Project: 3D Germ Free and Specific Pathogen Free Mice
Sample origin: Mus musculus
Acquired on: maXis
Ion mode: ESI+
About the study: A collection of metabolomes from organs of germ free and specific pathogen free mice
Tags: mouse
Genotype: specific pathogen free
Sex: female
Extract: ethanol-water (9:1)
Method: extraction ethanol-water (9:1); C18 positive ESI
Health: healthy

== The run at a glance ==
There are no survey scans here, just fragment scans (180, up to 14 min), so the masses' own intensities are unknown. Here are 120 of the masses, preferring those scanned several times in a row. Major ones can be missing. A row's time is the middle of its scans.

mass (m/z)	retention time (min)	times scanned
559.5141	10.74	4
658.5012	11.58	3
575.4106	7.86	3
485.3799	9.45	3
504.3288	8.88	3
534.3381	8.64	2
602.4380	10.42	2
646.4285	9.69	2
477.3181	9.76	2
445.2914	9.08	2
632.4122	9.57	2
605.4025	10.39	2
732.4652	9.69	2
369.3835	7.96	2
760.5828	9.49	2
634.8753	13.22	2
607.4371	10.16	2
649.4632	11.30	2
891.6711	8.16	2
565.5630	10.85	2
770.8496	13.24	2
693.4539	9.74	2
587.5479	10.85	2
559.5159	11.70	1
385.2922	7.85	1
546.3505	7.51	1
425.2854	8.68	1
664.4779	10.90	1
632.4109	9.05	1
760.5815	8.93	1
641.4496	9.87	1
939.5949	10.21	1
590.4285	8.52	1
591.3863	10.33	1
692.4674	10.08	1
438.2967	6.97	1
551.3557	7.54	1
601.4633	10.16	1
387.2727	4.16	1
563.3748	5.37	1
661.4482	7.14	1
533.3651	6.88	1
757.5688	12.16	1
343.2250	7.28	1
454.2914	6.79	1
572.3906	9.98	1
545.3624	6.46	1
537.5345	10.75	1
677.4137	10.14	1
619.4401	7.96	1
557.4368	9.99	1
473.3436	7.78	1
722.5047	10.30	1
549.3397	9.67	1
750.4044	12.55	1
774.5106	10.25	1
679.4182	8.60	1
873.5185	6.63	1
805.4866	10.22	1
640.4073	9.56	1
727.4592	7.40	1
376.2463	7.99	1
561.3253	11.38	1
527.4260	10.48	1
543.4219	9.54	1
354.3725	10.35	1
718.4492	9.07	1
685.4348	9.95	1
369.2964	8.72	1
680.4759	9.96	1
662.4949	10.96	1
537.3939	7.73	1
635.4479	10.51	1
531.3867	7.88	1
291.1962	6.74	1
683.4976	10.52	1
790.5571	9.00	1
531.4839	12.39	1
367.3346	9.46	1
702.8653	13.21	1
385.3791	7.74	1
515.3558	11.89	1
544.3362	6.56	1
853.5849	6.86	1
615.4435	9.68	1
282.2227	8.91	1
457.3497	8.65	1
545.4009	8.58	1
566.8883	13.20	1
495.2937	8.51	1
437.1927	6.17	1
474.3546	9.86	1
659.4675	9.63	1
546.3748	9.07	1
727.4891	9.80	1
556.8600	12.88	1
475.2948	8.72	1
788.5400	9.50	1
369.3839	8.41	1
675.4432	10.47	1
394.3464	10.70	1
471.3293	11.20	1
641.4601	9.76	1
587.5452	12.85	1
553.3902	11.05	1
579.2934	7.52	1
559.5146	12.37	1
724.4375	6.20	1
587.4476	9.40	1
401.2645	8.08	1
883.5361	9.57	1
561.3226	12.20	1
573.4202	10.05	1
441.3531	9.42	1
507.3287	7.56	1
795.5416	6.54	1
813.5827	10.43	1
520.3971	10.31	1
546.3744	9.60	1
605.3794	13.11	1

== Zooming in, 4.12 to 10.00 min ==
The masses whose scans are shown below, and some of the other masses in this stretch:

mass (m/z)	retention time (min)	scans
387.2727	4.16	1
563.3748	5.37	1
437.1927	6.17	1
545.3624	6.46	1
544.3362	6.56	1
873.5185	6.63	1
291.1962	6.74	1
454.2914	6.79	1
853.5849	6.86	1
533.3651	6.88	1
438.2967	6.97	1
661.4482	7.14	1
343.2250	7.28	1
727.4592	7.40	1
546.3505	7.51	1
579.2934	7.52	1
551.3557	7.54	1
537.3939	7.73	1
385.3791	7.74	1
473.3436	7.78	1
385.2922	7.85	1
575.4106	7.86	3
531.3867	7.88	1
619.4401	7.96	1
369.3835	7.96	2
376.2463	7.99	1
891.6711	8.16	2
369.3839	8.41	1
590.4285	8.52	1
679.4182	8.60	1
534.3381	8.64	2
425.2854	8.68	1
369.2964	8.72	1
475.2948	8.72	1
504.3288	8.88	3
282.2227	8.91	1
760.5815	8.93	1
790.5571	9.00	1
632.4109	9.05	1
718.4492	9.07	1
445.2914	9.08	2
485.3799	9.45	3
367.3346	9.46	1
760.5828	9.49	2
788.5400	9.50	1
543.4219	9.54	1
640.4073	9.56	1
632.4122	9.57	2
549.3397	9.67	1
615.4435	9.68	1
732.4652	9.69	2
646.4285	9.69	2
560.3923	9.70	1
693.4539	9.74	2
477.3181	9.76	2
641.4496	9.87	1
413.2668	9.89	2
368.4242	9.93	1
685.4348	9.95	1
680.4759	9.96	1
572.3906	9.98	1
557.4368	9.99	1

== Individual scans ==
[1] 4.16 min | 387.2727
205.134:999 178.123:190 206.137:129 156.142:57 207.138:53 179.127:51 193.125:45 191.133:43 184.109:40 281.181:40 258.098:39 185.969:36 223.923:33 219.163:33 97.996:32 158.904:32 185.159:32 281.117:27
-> Tentative composition C20H36N4NaO2+. A better scan would help confirm this. Confidence 0.75.
Peak assignments:
  m/z 205.134 C12H17N2O+
  m/z 178.123 C11H16NO+

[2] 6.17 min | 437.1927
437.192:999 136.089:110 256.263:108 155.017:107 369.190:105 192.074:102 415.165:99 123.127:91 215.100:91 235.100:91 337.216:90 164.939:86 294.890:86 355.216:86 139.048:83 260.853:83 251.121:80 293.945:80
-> Tentative composition C24H30NaO6+. A better scan would help confirm this.

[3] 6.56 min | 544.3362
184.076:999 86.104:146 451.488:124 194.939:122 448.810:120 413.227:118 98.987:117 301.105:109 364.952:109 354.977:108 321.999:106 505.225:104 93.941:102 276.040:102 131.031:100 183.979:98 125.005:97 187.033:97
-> Tentative composition C28H51NO7P+. A better scan would help confirm this.

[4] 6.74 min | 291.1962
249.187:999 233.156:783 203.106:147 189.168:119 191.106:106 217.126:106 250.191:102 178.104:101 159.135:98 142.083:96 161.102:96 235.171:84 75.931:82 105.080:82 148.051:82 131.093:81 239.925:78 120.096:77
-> Ion formula C18H27O3+; adduct and structure open. A better scan would help confirm this.

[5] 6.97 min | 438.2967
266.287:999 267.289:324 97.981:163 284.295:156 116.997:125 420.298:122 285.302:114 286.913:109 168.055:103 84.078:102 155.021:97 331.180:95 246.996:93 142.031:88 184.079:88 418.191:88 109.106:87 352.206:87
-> Tentative composition C21H45NO6P+. Some main peaks are unassigned, so the spectrum may be mixed.

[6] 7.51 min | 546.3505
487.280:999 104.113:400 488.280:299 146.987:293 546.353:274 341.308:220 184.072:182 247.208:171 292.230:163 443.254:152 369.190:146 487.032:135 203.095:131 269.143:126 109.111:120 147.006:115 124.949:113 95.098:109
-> Tentatively the lipid LPC 18:0 or its isomer PC O-18:0 (C26H54NO7P, [M+Na]+).

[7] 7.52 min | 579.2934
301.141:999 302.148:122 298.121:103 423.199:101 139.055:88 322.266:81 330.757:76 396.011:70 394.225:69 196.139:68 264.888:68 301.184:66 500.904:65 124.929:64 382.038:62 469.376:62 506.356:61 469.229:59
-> Tentative composition C32H44NaO8+. Confidence 0.57.
Peak assignments:
  m/z 423.199 C20H32NaO8+
  m/z 302.148 C16H23NaO4+•
  m/z 301.141 C16H22NaO4+
  m/z 298.121 C18H18O4+•
  m/z 139.055 C11H7+

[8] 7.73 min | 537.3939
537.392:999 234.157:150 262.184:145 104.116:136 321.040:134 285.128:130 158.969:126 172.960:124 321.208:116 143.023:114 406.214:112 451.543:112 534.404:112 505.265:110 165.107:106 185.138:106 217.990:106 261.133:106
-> Tentative composition C35H53O4+. A better scan would help confirm this. Some main peaks are unassigned, so the spectrum may be mixed.

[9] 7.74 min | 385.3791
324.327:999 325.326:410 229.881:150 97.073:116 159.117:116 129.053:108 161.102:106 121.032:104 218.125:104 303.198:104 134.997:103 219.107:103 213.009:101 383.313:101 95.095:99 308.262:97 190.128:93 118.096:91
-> Tentative composition C23H49N2O2+. A better scan would help confirm this. Some main peaks are unassigned, so the spectrum may be mixed.

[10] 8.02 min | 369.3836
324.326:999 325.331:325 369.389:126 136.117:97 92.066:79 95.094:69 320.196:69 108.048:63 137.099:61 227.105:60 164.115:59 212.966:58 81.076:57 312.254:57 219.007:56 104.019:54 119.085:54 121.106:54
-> Likely formula C23H48N2O ([M+H]+, ion C23H49N2O+). Confidence 0.81.
Peak assignments:
  m/z 324.326 C21H42NO+
  m/z 119.085 C9H11+
Structure candidates for C23H48N2O [M+H]+, most likely first:
  Stearamidopropyl dimethylamine, CCCCCCCCCCCCCCCCCC(=O)NCCCN(C)C (0.33)
  N-[3-(dimethylamino)propyl]-16-methylheptadecanamide, CC(C)CCCCCCCCCCCCCCC(=O)NCCCN(C)C (0.12)
  N-[1-(dimethylamino)propan-2-yl]octadecanamide, CCCCCCCCCCCCCCCCCC(=O)NC(C)CN(C)C (0.04)
  not listed (0.51)

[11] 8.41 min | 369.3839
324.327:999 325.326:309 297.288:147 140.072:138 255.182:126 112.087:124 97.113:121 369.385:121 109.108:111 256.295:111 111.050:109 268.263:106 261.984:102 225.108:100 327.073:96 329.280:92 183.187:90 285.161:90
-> Tentative composition C23H49N2O+.

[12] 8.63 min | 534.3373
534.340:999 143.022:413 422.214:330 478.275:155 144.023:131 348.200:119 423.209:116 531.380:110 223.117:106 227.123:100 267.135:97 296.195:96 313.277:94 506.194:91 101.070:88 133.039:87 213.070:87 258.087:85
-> Precursor loses C4H8 to 478.275. Low-mass fragments fit 101.070 C4H9N2O+.

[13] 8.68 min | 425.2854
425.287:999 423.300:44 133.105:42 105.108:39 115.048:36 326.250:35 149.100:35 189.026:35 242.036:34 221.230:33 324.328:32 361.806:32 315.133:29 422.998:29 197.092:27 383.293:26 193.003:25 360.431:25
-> Tentative composition C22H42NaO6+. This ion alone may not settle the call.

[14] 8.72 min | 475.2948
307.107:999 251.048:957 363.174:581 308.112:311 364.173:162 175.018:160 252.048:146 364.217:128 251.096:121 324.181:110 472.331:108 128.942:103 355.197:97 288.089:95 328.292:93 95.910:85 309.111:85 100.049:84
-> Ion formula C28H44O4P+; adduct and structure open. A better scan would help confirm this.

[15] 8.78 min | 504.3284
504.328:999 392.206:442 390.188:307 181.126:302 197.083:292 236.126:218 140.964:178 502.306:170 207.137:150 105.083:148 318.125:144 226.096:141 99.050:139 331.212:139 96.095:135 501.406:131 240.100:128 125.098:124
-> Tentative composition C27H47NNaO6+. A better scan would help confirm this.

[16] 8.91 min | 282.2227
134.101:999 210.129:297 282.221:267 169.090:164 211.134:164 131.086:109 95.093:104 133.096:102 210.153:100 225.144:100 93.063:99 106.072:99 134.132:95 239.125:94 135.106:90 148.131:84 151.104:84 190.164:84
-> Ion formula C20H28N+; adduct and structure open. A better scan would help confirm this. Some main peaks are unassigned, so the spectrum may be mixed.

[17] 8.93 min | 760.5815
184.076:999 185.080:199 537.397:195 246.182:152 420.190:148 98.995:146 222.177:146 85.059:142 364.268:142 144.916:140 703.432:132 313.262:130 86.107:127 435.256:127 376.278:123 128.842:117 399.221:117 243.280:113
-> Likely the lipid PC 34:1 (C42H82NO8P, [M+H]+).

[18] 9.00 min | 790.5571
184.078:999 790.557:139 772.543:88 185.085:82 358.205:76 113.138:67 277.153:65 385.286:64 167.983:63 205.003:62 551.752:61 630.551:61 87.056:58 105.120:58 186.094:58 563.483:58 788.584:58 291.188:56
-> Ion formula C42H81NO10P+; adduct and structure open. Some main peaks are unassigned, so the spectrum may be mixed.

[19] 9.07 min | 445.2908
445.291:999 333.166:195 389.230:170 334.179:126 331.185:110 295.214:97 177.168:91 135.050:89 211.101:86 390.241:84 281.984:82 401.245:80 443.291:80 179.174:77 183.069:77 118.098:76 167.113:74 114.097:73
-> Tentative composition C25H42NaO5+. This ion alone may not settle the call.

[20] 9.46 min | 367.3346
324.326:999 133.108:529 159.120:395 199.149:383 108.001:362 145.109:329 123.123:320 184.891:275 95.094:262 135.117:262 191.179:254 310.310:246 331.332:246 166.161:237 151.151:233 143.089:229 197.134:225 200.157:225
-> Tentative composition C27H43+. A better scan would help confirm this. Some main peaks are unassigned, so the spectrum may be mixed.

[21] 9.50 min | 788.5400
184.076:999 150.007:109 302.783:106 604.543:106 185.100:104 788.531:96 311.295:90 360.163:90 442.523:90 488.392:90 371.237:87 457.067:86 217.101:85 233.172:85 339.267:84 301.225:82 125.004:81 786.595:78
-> Tentative composition C42H79NO10P+. Confidence 0.79. Class: Glycerophospholipids.
Peak assignments:
  m/z 604.543 C35H75NO4P+
  m/z 488.392 C27H54NO6+
  m/z 371.237 C27H31O+
  m/z 311.295 C20H39O2+
  m/z 217.101 C17H13+
  m/z 184.076 C12H10NO+

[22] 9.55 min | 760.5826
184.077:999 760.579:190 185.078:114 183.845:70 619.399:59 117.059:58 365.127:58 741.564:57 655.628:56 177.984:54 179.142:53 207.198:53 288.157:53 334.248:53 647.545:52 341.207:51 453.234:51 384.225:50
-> Ion formula C42H83NO8P+; adduct and structure open.

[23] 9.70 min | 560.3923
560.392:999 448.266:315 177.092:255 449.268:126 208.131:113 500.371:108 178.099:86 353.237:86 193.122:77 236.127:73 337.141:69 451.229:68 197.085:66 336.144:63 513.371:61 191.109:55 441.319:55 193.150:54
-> Tentative composition C31H55NNaO6+. A better scan would help confirm this.

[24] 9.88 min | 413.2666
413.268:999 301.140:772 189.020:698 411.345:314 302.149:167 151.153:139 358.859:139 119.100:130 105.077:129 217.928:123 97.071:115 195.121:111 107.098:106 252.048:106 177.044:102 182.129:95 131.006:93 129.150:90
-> [M+Na]+ of C24H38O4; a weak lead is Diisooctyl phthalate, CC(C)CCCCCOC(=O)c1ccccc1C(=O)OCCCCCC(C)C or something close to it.

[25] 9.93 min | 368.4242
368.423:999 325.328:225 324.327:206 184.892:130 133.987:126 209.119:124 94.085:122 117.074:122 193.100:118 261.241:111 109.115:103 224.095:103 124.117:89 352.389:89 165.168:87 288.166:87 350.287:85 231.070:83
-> Tentative composition C25H54N+. A better scan would help confirm this. Some main peaks are unassigned, so the spectrum may be mixed.

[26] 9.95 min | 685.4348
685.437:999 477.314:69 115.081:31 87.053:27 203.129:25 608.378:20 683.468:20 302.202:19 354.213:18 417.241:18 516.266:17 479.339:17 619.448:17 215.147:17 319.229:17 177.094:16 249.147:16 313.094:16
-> Ion formula C42H63NaO4P+; adduct and structure open. This ion alone may not settle the call.

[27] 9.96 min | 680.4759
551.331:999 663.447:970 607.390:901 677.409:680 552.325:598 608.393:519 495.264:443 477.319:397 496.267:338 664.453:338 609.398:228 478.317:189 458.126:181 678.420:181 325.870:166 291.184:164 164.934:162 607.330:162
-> Tentative composition C42H67NO4P+. A better scan would help confirm this.

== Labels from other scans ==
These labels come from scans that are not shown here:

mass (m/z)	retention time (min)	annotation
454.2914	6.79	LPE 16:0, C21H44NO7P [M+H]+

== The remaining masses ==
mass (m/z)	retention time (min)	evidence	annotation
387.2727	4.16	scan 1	tentatively C20H36N4NaO2+
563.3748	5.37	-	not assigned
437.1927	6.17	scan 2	tentatively C24H30NaO6+
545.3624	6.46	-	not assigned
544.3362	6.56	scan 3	tentatively C28H51NO7P+
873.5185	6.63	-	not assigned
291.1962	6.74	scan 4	probably C18H27O3+
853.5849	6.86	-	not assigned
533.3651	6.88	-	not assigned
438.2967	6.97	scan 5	tentatively C21H45NO6P+ (the spectrum may be mixed)
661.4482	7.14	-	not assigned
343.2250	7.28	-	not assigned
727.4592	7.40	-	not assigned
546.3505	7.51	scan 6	tentatively LPC 18:0 or its isomer PC O-18:0, C26H54NO7P [M+Na]+
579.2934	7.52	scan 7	tentatively C32H44NaO8+
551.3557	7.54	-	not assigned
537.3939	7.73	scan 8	tentatively C35H53O4+ (the spectrum may be mixed)
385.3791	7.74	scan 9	tentatively C23H49N2O2+ (the spectrum may be mixed)
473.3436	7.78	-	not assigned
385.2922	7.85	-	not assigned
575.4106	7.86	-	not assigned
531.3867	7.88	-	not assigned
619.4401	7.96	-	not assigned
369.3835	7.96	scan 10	probably C23H48N2O [M+H]+
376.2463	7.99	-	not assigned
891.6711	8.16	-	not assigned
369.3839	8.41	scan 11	tentatively C23H49N2O+
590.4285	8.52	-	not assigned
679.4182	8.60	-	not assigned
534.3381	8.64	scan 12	not assigned
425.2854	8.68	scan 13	tentatively C22H42NaO6+
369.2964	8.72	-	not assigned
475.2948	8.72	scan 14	probably C28H44O4P+
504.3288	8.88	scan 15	tentatively C27H47NNaO6+
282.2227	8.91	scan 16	probably C20H28N+ (the spectrum may be mixed)
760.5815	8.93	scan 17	likely PC 34:1, C42H82NO8P [M+H]+
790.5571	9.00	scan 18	probably C42H81NO10P+ (the spectrum may be mixed)
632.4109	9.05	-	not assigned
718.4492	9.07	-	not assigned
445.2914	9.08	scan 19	tentatively C25H42NaO5+
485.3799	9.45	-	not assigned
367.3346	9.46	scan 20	tentatively C27H43+ (the spectrum may be mixed)
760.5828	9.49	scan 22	probably C42H83NO8P+
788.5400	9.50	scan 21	tentatively C42H79NO10P+
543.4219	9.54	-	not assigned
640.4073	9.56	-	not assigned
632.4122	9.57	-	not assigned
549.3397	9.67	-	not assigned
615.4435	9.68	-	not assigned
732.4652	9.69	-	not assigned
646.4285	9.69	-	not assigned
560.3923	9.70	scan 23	tentatively C31H55NNaO6+
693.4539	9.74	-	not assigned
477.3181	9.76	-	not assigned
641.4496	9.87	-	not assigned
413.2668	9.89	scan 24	tentatively Diisooctyl phthalate or an isomer, C24H38O4 [M+Na]+, usually a lab contaminant
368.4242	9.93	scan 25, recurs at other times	tentatively C25H54N+ (the spectrum may be mixed) (perhaps background, or a peak's tail)
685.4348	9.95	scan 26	probably C42H63NaO4P+
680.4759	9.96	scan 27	tentatively C42H67NO4P+
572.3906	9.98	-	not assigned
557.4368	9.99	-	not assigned